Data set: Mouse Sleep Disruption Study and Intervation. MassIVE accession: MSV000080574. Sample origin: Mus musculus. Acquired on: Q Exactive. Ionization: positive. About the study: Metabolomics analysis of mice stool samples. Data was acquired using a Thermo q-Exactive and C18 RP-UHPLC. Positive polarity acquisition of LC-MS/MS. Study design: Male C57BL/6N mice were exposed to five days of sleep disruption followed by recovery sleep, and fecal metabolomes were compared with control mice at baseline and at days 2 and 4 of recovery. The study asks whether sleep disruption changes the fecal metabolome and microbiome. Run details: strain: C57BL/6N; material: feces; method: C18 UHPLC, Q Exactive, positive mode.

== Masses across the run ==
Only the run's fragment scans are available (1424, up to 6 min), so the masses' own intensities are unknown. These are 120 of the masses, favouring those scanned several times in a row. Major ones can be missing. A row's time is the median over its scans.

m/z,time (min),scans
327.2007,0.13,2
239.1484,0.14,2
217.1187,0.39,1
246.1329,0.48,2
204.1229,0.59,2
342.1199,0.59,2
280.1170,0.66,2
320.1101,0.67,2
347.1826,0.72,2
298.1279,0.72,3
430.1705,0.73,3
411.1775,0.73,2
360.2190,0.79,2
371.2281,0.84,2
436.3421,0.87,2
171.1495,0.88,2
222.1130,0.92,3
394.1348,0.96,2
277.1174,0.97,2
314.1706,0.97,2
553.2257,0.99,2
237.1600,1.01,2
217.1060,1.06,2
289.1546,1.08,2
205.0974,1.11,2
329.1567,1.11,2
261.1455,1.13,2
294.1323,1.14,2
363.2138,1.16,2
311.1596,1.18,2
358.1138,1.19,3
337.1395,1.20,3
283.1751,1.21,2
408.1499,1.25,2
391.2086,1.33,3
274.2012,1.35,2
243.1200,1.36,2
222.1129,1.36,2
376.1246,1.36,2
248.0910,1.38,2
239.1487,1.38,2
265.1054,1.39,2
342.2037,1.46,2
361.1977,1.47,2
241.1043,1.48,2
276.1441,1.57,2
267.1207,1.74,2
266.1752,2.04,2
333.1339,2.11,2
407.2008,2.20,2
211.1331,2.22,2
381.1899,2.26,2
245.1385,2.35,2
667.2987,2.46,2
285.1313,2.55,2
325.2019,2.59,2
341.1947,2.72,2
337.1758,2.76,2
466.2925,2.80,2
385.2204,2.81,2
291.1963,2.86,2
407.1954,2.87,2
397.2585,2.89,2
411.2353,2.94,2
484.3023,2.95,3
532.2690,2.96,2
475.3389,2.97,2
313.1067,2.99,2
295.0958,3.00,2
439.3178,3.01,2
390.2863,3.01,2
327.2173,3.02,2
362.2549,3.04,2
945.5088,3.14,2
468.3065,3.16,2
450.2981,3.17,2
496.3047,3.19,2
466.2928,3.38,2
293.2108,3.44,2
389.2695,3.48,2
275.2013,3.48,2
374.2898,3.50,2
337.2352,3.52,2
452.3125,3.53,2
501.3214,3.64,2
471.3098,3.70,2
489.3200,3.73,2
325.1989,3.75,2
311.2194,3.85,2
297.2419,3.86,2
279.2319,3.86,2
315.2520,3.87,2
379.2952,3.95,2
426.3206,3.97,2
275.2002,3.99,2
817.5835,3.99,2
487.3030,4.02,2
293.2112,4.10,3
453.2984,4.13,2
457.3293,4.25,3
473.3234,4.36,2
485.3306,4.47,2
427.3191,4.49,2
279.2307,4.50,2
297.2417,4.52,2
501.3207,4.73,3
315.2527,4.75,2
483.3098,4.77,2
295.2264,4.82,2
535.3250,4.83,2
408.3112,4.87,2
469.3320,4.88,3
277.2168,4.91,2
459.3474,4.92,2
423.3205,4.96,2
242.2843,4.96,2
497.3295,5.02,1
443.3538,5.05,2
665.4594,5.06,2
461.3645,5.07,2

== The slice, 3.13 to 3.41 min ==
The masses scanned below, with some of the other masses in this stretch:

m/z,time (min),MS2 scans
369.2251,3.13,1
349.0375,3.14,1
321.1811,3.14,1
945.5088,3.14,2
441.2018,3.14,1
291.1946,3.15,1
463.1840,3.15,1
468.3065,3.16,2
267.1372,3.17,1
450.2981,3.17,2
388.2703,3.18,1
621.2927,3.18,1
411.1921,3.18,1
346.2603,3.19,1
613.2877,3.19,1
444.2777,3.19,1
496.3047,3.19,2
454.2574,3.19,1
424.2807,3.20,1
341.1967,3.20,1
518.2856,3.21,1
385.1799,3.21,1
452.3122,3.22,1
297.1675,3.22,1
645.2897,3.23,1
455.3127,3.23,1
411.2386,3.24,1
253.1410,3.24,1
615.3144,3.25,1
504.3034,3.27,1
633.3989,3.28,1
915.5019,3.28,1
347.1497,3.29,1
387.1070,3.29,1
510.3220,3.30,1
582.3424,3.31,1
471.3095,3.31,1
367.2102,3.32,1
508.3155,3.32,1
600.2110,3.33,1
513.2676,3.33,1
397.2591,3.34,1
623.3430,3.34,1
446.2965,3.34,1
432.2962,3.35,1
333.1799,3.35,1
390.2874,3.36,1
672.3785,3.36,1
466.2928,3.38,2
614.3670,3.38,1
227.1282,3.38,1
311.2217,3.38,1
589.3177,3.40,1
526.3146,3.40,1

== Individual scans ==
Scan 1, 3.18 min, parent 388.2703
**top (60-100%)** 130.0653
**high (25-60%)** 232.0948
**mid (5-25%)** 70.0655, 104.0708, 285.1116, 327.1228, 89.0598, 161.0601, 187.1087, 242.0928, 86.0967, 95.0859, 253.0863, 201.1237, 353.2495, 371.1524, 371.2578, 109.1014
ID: Tentative composition C20H38NO6+. This spectrum alone may not be enough to confirm it. Estimated probability 0.56.
Annotated peaks: 89.0598 = C4H9O2+ | 95.0859 = C7H11+ | 109.1014 = C8H13+ | 161.0601 = C10H9O2+

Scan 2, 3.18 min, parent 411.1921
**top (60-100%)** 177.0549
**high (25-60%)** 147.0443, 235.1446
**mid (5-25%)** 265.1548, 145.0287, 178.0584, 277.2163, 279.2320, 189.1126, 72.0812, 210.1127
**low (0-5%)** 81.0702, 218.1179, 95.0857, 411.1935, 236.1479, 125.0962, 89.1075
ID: Likely COc1cc(C=CC(=O)NCCCCNC(=O)C=Cc2ccc(O)cc2)ccc1O (C23H26N2O5, [M+H]+). Estimated probability 0.71.
Structure candidates for C23H26N2O5 [M+H]+, most likely first: COc1cc(C=CC(=O)NCCCCNC(=O)C=Cc2ccc(O)cc2)ccc1O (71%) | Coumaroyl feruloylputrescine, COc1cc(C=CC(=O)N(CCCCN)C(=O)C=Cc2ccc(O)cc2)ccc1O (4%) | none of these (25%)
Annotated peaks: 72.0812 = C4H10N+ | 81.0702 = C6H9+ | 89.1075 = C4H13N2+ | 95.0857 = C7H11+ | 125.0962 = C8H13O+ | 145.0287 = C9H5O2+ | 147.0443 = C9H7O2+ coumaroyl acylium | 177.0549 = C10H9O3+ feruloyl acylium | 189.1126 = C9H17O4+ | 210.1127 = C11H16NO3+ | 218.1179 = C13H16NO2+ from *CCCCNC(=O)C=Cc1ccc(O)cc1 | 235.1446 = C13H19N2O2+ from *NCCCCNC(=O)C=Cc1ccc(O)cc1 | 265.1548 = C14H21N2O3+ | 411.1935 = C23H27N2O5+ precursor

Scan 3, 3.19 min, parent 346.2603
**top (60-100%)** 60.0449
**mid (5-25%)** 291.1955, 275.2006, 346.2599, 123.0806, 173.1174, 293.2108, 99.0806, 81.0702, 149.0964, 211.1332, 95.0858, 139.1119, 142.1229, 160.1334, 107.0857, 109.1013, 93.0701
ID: Tentative composition C18H36NO5+. Estimated probability 0.74.
Annotated peaks: 60.0449 = C2H6NO+ | 81.0702 = C6H9+ | 93.0701 = C7H9+ | 95.0858 = C7H11+ | 99.0806 = C6H11O+ | 107.0857 = C8H11+ | 109.1013 = C8H13+ | 123.0806 = C8H11O+ | 139.1119 = C9H15O+ | 142.1229 = C8H16NO+ | 149.0964 = C10H13O+ | 160.1334 = C8H18NO2+ | 173.1174 = C9H17O3+ | 275.2006 = C18H27O2+ | 293.2108 = C18H29O3+ | 346.2599 = C18H36NO5+ precursor

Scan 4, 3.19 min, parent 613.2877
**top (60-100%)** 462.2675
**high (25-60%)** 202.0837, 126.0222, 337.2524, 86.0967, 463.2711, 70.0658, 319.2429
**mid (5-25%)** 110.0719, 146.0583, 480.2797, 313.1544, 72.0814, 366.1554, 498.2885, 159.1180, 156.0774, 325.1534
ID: Small ions: 159.1180 C12H15+, 86.0967 C5H12N+, 72.0814 C4H10N+, 70.0658 C4H8N+. Commonly read as 70.0658 (proline immonium), though other structures fit.

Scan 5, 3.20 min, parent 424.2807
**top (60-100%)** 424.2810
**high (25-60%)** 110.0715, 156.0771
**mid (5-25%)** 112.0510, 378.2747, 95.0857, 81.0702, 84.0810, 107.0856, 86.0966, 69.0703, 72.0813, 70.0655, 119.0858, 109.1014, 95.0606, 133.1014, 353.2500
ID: Formula only (level 4): C22H37N3O5, [M+H]+.
Annotated peaks: 69.0703 = C5H9+ | 70.0655 = C4H8N+ | 72.0813 = C4H10N+ | 81.0702 = C6H9+ | 84.0810 = C5H10N+ | 86.0966 = C5H12N+ | 95.0606 = C5H7N2+ | 95.0857 = C7H11+ | 107.0856 = C8H11+ | 109.1014 = C8H13+ | 110.0715 = C5H8N3+ | 112.0510 = C4H6N3O+ | 119.0858 = C9H11+ | 156.0771 = C6H10N3O2+ | 378.2747 = C21H36N3O3+ | 424.2810 = C22H38N3O5+ precursor

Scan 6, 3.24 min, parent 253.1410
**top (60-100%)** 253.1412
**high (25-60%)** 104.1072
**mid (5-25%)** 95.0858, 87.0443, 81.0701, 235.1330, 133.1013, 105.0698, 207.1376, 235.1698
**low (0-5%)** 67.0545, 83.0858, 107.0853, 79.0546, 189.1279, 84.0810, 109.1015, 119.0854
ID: Small ions: 109.1015 C8H13+, 104.1072 C5H14NO+, 95.0858 C7H11+, 87.0443 C4H7O2+, 84.0810 C5H10N+, 83.0858 C6H11+, 81.0701 C6H9+, 67.0545 C5H7+. Commonly read as 104.1072 (choline), though other structures fit.

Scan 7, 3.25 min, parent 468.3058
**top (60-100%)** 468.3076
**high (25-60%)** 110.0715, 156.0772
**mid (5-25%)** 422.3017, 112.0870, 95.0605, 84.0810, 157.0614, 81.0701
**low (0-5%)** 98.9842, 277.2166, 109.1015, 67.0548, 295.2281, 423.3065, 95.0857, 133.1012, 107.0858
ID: Tentative composition C24H42N3O6+. Estimated probability 0.69.
Structure candidates for C24H41N3O6 [M+H]+, most likely first: CCCCCCCCC1OOC(CCCCCCCC(=O)NC(Cc2cnc[nH]2)C(=O)O)O1 (in silico) (11%) | none of these (89%)
Annotated peaks: 67.0548 = C5H7+ | 81.0701 = C6H9+ | 84.0810 = C5H10N+ | 95.0605 = C5H7N2+ | 95.0857 = C7H11+ | 107.0858 = C8H11+ | 109.1015 = C8H13+ | 110.0715 = C5H8N3+ | 112.0870 = C5H10N3+ | 156.0772 = C6H10N3O2+ | 157.0614 = C6H9N2O3+ | 277.2166 = C18H29O2+ | 295.2281 = C18H31O3+ | 422.3017 = C23H40N3O4+ | 468.3076 = C24H42N3O6+ precursor

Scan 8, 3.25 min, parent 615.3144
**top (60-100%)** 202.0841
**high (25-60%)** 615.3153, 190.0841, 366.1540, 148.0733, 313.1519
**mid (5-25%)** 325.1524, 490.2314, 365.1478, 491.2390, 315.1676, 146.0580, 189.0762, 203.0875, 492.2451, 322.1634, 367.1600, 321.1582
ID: C33H44N4NaO6+; most likely C33H44N4O6 as [M+Na]+. No structure assigned. Estimated probability 0.90.
Structure candidates for C33H44N4O6 [M+Na]+, most likely first: Urobilinogen, CCC1=C(C)C(Cc2[nH]c(Cc3[nH]c(CC4NC(=O)C(C)=C4CC)c(C)c3CCC(=O)O)c(CCC(=O)O)c2C)NC1=O (43%) | CCC1=C(C)C(Cc2[nH]c(Cc3[nH]c(CC4NC(=O)C(CC)=C4C)c(C)c3CCC(=O)O)c(CCC(=O)O)c2C)NC1=O (6%) | CCC=C(C)C(Cc1[nH]c(C=C2N=C(CC3NC(=O)C(C)=C3CC)C(C)=C2CCC(=O)O)c(CCC(=O)O)c1C)NC=O (4%) | none of these (47%)
Annotated peaks: 146.0580 = C7H9NNaO+ | 148.0733 = C7H11NNaO+ | 190.0841 = C9H13NNaO2+ | 202.0841 = C10H13NNaO2+ | 491.2390 = C28H36NaO6+ | 492.2451 = C26H35N3NaO5+ | 615.3153 = C33H44N4NaO6+ precursor

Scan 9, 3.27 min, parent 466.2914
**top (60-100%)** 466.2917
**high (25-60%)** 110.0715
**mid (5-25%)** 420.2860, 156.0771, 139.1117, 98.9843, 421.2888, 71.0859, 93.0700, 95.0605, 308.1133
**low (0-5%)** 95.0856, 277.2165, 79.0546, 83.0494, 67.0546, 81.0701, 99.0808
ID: Tentative composition C24H40N3O6+. Estimated probability 0.64.
Annotated peaks: 67.0546 = C5H7+ | 71.0859 = C5H11+ | 79.0546 = C6H7+ | 81.0701 = C6H9+ | 83.0494 = C5H7O+ | 93.0700 = C7H9+ | 95.0605 = C5H7N2+ | 95.0856 = C7H11+ | 99.0808 = C6H11O+ | 110.0715 = C5H8N3+ | 139.1117 = C9H15O+ | 156.0771 = C6H10N3O2+ | 277.2165 = C18H29O2+ | 308.1133 = C15H18NO6+ | 420.2860 = C23H38N3O4+ | 466.2917 = C24H40N3O6+ precursor

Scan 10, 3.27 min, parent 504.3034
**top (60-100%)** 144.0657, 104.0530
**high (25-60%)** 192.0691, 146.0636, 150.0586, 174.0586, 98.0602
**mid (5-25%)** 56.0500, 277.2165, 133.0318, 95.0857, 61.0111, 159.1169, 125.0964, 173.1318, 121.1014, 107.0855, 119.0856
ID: C25H46NO7S+; most likely C25H45NO7S as [M+H]+. No structure assigned. Estimated probability 0.74.
Annotated peaks: 56.0500 = C3H6N+ | 61.0111 = C2H5S+ | 95.0857 = C7H11+ | 98.0602 = C5H8NO+ | 104.0530 = C4H10NS+ | 107.0855 = C8H11+ | 119.0856 = C9H11+ | 125.0964 = C8H13O+ | 133.0318 = C5H9O2S+ | 144.0657 = C6H10NO3+ | 146.0636 = C6H12NOS+ | 150.0586 = C5H12NO2S+ | 159.1169 = C12H15+ | 173.1318 = C13H17+ | 174.0586 = C7H12NO2S+ | 192.0691 = C7H14NO3S+ | 277.2165 = C18H29O2+

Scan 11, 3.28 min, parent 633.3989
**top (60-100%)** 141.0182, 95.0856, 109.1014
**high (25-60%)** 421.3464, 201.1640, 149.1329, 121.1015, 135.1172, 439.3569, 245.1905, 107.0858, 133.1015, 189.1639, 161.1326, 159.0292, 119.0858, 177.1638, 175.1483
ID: Small ions: 161.1326 C12H17+, 149.1329 C11H17+, 135.1172 C10H15+, 119.0858 C9H11+, 109.1014 C8H13+, 107.0858 C8H11+, 95.0856 C7H11+.

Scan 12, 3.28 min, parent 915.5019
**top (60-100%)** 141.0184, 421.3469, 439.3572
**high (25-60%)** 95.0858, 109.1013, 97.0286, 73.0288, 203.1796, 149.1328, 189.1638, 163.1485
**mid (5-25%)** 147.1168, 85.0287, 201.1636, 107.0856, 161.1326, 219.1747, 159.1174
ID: Small ions: 163.1485 C12H19+, 161.1326 C12H17+, 159.1174 C12H15+, 149.1328 C11H17+, 147.1168 C11H15+, 109.1013 C8H13+, 107.0856 C8H11+, 95.0858 C7H11+, 85.0287 C4H5O2+, 73.0288 C3H5O2+.

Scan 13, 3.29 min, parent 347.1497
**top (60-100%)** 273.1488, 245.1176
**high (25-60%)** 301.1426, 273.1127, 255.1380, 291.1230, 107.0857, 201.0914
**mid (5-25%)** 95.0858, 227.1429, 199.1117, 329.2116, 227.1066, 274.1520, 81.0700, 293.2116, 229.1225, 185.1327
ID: Composition C19H23O6+; not identified further. Estimated probability 1.00.
Annotated peaks: 81.0700 = C6H9+ | 95.0858 = C7H11+ | 107.0857 = C8H11+ | 185.1327 = C14H17+ | 199.1117 = C14H15O+ | 201.0914 = C13H13O2+ | 227.1066 = C15H15O2+ | 227.1429 = C16H19O+ | 229.1225 = C15H17O2+ | 245.1176 = C15H17O3+ | 255.1380 = C17H19O2+ | 273.1127 = C16H17O4+ | 273.1488 = C17H21O3+ | 291.1230 = C16H19O5+ | 301.1426 = C18H21O4+

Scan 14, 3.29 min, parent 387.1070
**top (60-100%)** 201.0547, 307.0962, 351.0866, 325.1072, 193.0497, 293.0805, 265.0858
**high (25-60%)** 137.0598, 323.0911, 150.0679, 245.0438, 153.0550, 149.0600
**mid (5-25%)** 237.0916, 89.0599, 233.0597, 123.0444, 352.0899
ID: Composition C20H19O8+; not identified further. Estimated probability 1.00.
Annotated peaks: 89.0599 = C4H9O2+ | 123.0444 = C7H7O2+ | 137.0598 = C8H9O2+ | 149.0600 = C9H9O2+ | 150.0679 = C9H10O2+• | 153.0550 = C8H9O3+ | 193.0497 = C10H9O4+ | 201.0547 = C12H9O3+ | 233.0597 = C16H9O2+ | 237.0916 = C16H13O2+ | 245.0438 = C13H9O5+ | 265.0858 = C17H13O3+ | 293.0805 = C18H13O4+ | 307.0962 = C19H15O4+ | 323.0911 = C19H15O5+ | 325.1072 = C19H17O5+ | 351.0866 = C20H15O6+

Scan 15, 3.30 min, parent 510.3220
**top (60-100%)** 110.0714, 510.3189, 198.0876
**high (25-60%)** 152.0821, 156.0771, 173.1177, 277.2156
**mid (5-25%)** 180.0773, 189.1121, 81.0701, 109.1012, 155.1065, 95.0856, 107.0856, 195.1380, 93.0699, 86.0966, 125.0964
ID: Small ions: 109.1012 C8H13+, 107.0856 C8H11+, 95.0856 C7H11+, 93.0699 C7H9+, 86.0966 C5H12N+, 81.0701 C6H9+. Commonly read as 86.0966 (leucine or isoleucine immonium), though other structures fit.

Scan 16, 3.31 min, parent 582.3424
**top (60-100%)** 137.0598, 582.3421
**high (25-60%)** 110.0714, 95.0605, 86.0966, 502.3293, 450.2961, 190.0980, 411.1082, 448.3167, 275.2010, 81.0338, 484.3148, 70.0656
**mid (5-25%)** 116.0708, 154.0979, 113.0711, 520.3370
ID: Small ions: 116.0708 C5H10NO2+, 113.0711 C5H9N2O+, 95.0605 C5H7N2+, 86.0966 C5H12N+, 81.0338 C5H5O+, 70.0656 C4H8N+. Commonly read as 86.0966 (leucine or isoleucine immonium), 70.0656 (proline immonium), though other structures fit.

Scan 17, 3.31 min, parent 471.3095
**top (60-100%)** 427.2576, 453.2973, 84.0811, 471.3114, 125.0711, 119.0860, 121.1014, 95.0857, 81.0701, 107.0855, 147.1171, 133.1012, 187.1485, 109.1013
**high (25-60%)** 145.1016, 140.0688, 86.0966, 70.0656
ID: Mass differences fit H2O to 453.2973. Small ions: 147.1171 C11H15+, 145.1016 C11H13+, 119.0860 C9H11+, 109.1013 C8H13+, 107.0855 C8H11+, 95.0857 C7H11+, 86.0966 C5H12N+, 84.0811 C5H10N+, 81.0701 C6H9+, 70.0656 C4H8N+. Commonly read as 86.0966 (leucine or isoleucine immonium), 84.0811 (lysine or pipecolate immonium), 70.0656 (proline immonium), though other structures fit. Candidate ion formulas, none certain: C24H43N2O7+ 0.12.

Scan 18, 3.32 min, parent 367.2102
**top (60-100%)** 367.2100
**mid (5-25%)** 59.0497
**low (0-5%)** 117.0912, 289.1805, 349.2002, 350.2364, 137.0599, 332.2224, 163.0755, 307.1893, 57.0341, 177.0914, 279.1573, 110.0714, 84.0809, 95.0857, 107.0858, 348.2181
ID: C18H32NaO6+; most likely C18H32O6 as [M+Na]+. No structure assigned. Estimated probability 0.80.
Annotated peaks: 57.0341 = C3H5O+ | 59.0497 = C3H7O+ | 95.0857 = C7H11+ | 107.0858 = C8H11+ | 117.0912 = C6H13O2+ | 137.0599 = C8H9O2+ | 163.0755 = C10H11O2+ | 177.0914 = C11H13O2+ | 279.1573 = C14H24NaO4+ | 289.1805 = C18H25O3+ | 307.1893 = C16H28NaO4+ | 349.2002 = C18H30NaO5+ | 367.2100 = C18H32NaO6+ precursor

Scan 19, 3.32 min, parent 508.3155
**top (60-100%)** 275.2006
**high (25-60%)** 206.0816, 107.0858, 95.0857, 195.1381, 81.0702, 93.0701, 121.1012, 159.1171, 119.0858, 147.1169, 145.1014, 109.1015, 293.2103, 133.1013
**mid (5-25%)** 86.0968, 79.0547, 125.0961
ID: Composition C24H46NO10+; not identified further. Estimated probability 0.97.
Annotated peaks: 79.0547 = C6H7+ | 81.0702 = C6H9+ | 93.0701 = C7H9+ | 95.0857 = C7H11+ | 107.0858 = C8H11+ | 109.1015 = C8H13+ | 119.0858 = C9H11+ | 125.0961 = C8H13O+ | 145.1014 = C11H13+ | 147.1169 = C11H15+ | 159.1171 = C12H15+ | 195.1381 = C12H19O2+ | 206.0816 = C11H12NO3+ | 275.2006 = C18H27O2+

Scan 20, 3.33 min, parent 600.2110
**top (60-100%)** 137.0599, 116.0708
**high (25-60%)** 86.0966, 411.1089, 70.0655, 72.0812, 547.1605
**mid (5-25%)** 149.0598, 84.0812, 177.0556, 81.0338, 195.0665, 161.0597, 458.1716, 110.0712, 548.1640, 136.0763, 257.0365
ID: Composition C30H34NO12+; not identified further. Estimated probability 0.94.
Annotated peaks: 81.0338 = C5H5O+ | 137.0599 = C8H9O2+ | 149.0598 = C9H9O2+ | 161.0597 = C10H9O2+ | 177.0556 = C10H9O3+ | 195.0665 = C10H11O4+ | 411.1089 = C22H19O8+ | 547.1605 = C30H27O10+

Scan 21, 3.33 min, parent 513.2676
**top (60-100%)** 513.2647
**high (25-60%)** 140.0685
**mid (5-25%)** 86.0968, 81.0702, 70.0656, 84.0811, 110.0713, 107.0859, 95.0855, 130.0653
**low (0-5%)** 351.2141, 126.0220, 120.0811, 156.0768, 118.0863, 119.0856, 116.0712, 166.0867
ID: Mass differences fit C6H10O5 to 351.2141. Small ions: 156.0768 C6H10N3O2+, 130.0653 C9H8N+, 120.0811 C8H10N+, 119.0856 C9H11+, 118.0863 C5H12NO2+, 116.0712 C5H10NO2+, 110.0713 C5H8N3+, 107.0859 C8H11+, 95.0855 C7H11+, 86.0968 C5H12N+, 84.0811 C5H10N+, 81.0702 C6H9+, 70.0656 C4H8N+. Commonly read as 110.0713 (histidine immonium), 86.0968 (leucine or isoleucine immonium), 84.0811 (lysine or pipecolate immonium), though other structures fit.

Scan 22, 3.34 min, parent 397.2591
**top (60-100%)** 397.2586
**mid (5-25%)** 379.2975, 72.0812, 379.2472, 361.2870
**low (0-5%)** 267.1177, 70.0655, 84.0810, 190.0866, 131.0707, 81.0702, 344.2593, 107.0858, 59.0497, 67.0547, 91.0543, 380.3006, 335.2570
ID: Mass differences fit H2O to 379.2472. Small ions: 131.0707 C6H11O3+, 107.0858 C8H11+, 91.0543 C7H7+, 84.0810 C5H10N+, 81.0702 C6H9+, 72.0812 C4H10N+, 70.0655 C4H8N+, 67.0547 C5H7+, 59.0497 C3H7O+. Commonly read as 91.0543 (benzyl or tropylium), 84.0810 (lysine or pipecolate immonium), 70.0655 (proline immonium), though other structures fit.

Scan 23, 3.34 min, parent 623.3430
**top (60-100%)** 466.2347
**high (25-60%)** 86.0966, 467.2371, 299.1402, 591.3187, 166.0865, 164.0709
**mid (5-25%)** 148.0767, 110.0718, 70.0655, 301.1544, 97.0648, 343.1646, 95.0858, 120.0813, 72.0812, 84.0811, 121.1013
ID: C34H47N4O7+; most likely C34H46N4O7 as [M+H]+. No structure assigned. This scan alone may not settle the call. Estimated probability 0.78.
Annotated peaks: 70.0655 = C4H8N+ | 72.0812 = C4H10N+ | 84.0811 = C5H10N+ | 86.0966 = C5H12N+ | 95.0858 = C7H11+ | 97.0648 = C6H9O+ | 110.0718 = C5H8N3+ | 120.0813 = C8H10N+ | 148.0767 = C9H10NO+ | 164.0709 = C9H10NO2+ | 166.0865 = C9H12NO2+ | 299.1402 = C17H19N2O3+ | 301.1544 = C17H21N2O3+ | 343.1646 = C19H23N2O4+ | 466.2347 = C26H32N3O5+ | 591.3187 = C33H43N4O6+

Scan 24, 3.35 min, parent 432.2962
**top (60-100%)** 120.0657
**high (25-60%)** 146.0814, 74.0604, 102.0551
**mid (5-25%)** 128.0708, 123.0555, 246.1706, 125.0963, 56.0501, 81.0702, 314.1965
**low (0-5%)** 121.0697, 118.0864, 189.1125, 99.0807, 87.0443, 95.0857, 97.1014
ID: Tentative composition C22H42NO7+. This scan alone may not settle the call. Estimated probability 0.52.
Annotated peaks: 56.0501 = C3H6N+ | 74.0604 = C3H8NO+ | 81.0702 = C6H9+ | 87.0443 = C4H7O2+ | 95.0857 = C7H11+ | 97.1014 = C7H13+ | 99.0807 = C6H11O+ | 102.0551 = C4H8NO2+ | 118.0864 = C5H12NO2+ | 120.0657 = C4H10NO3+ | 125.0963 = C8H13O+ | 128.0708 = C6H10NO2+ | 146.0814 = C6H12NO3+ | 189.1125 = C9H17O4+ | 246.1706 = C12H24NO4+ | 314.1965 = C16H28NO5+

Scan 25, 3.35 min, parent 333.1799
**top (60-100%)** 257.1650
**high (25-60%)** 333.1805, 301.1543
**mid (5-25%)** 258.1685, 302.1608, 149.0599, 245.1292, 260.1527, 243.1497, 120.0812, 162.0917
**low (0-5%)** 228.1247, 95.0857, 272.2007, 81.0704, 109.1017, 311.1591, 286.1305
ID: C18H25N2O4+; most likely C18H24N2O4 as [M+H]+. No structure assigned. This scan alone may not settle the call. Estimated probability 0.83.
Annotated peaks: 120.0812 = C8H10N+ | 149.0599 = C9H9O2+ | 162.0917 = C10H12NO+ | 243.1497 = C15H19N2O+ | 245.1292 = C14H17N2O2+ | 257.1650 = C16H21N2O+ | 301.1543 = C17H21N2O3+ | 333.1805 = C18H25N2O4+ precursor

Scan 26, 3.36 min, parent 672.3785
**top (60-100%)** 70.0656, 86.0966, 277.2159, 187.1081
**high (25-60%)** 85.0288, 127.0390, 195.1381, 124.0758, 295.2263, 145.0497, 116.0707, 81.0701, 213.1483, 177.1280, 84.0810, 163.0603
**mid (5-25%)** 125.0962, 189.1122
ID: Small ions: 116.0707 C5H10NO2+, 86.0966 C5H12N+, 85.0288 C4H5O2+, 84.0810 C5H10N+, 81.0701 C6H9+, 70.0656 C4H8N+. Commonly read as 86.0966 (leucine or isoleucine immonium), 84.0810 (lysine or pipecolate immonium), 70.0656 (proline immonium), though other structures fit.

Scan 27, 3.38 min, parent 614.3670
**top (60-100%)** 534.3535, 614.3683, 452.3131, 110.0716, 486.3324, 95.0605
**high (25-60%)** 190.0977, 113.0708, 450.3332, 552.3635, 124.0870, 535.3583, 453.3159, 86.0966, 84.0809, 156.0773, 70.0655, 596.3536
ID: Mass differences fit C6H10O5 to 452.3131. Small ions: 113.0708 C5H9N2O+, 95.0605 C5H7N2+, 86.0966 C5H12N+, 84.0809 C5H10N+, 70.0655 C4H8N+. Commonly read as 86.0966 (leucine or isoleucine immonium), 84.0809 (lysine or pipecolate immonium), 70.0655 (proline immonium), though other structures fit. Candidate ion formulas, none certain: C30H52N3O10+ 0.17.

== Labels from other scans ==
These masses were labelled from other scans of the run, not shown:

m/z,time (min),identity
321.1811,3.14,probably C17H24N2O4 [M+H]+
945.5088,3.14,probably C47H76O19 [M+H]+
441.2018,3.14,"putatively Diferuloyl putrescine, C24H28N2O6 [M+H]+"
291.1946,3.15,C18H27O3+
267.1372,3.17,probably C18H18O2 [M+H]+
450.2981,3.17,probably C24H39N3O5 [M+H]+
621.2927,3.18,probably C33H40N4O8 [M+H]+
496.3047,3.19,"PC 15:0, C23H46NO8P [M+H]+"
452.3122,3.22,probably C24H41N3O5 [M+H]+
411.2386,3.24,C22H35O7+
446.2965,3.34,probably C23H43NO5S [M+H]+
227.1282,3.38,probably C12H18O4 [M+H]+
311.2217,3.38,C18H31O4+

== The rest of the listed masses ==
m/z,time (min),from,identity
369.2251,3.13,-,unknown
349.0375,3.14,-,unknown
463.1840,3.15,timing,probably [M+Na]+ of the molecule that gives 441.2018 (putatively Diferuloyl putrescine)
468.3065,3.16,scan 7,tentatively C24H42N3O6+
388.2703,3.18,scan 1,tentatively C20H38NO6+
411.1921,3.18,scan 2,"likely COc1cc(C=CC(=O)NCCCCNC(=O)C=Cc2ccc(O)cc2)ccc1O, C23H26N2O5 [M+H]+"
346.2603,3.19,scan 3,tentatively C18H36NO5+
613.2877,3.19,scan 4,unknown
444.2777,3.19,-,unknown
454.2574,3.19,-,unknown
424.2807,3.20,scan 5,probably C22H37N3O5 [M+H]+
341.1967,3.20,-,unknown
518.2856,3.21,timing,probably [M+Na]+ of the molecule that gives 496.3047 (PC 15:0)
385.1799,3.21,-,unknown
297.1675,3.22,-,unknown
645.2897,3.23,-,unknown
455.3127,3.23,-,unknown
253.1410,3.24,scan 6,unknown
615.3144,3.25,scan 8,probably C33H44N4O6 [M+Na]+
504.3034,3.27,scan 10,probably C25H45NO7S [M+H]+
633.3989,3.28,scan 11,unknown
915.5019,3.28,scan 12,unknown
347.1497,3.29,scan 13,C19H23O6+
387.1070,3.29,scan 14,C20H19O8+
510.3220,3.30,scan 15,unknown
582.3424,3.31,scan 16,unknown
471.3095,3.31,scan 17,unknown
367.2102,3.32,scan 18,probably C18H32O6 [M+Na]+
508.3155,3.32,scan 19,C24H46NO10+
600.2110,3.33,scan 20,C30H34NO12+
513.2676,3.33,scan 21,unknown
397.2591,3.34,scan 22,unknown
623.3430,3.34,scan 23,probably C34H46N4O7 [M+H]+
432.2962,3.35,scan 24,tentatively C22H42NO7+
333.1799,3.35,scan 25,probably C18H24N2O4 [M+H]+
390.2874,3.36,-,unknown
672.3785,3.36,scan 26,unknown
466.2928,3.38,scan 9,tentatively C24H40N3O6+
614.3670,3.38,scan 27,unknown
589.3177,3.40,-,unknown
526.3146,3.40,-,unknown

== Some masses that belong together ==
- At 3.14 min, 2 masses probably come from one molecule, putatively Diferuloyl putrescine (C24H28N2O6): 441.2018 [M+H]+ and 463.1840 [M+Na]+.
- At 3.19 min, 2 masses probably come from one molecule, PC 15:0 (C23H46NO8P): 496.3047 [M+H]+ and 518.2856 [M+Na]+.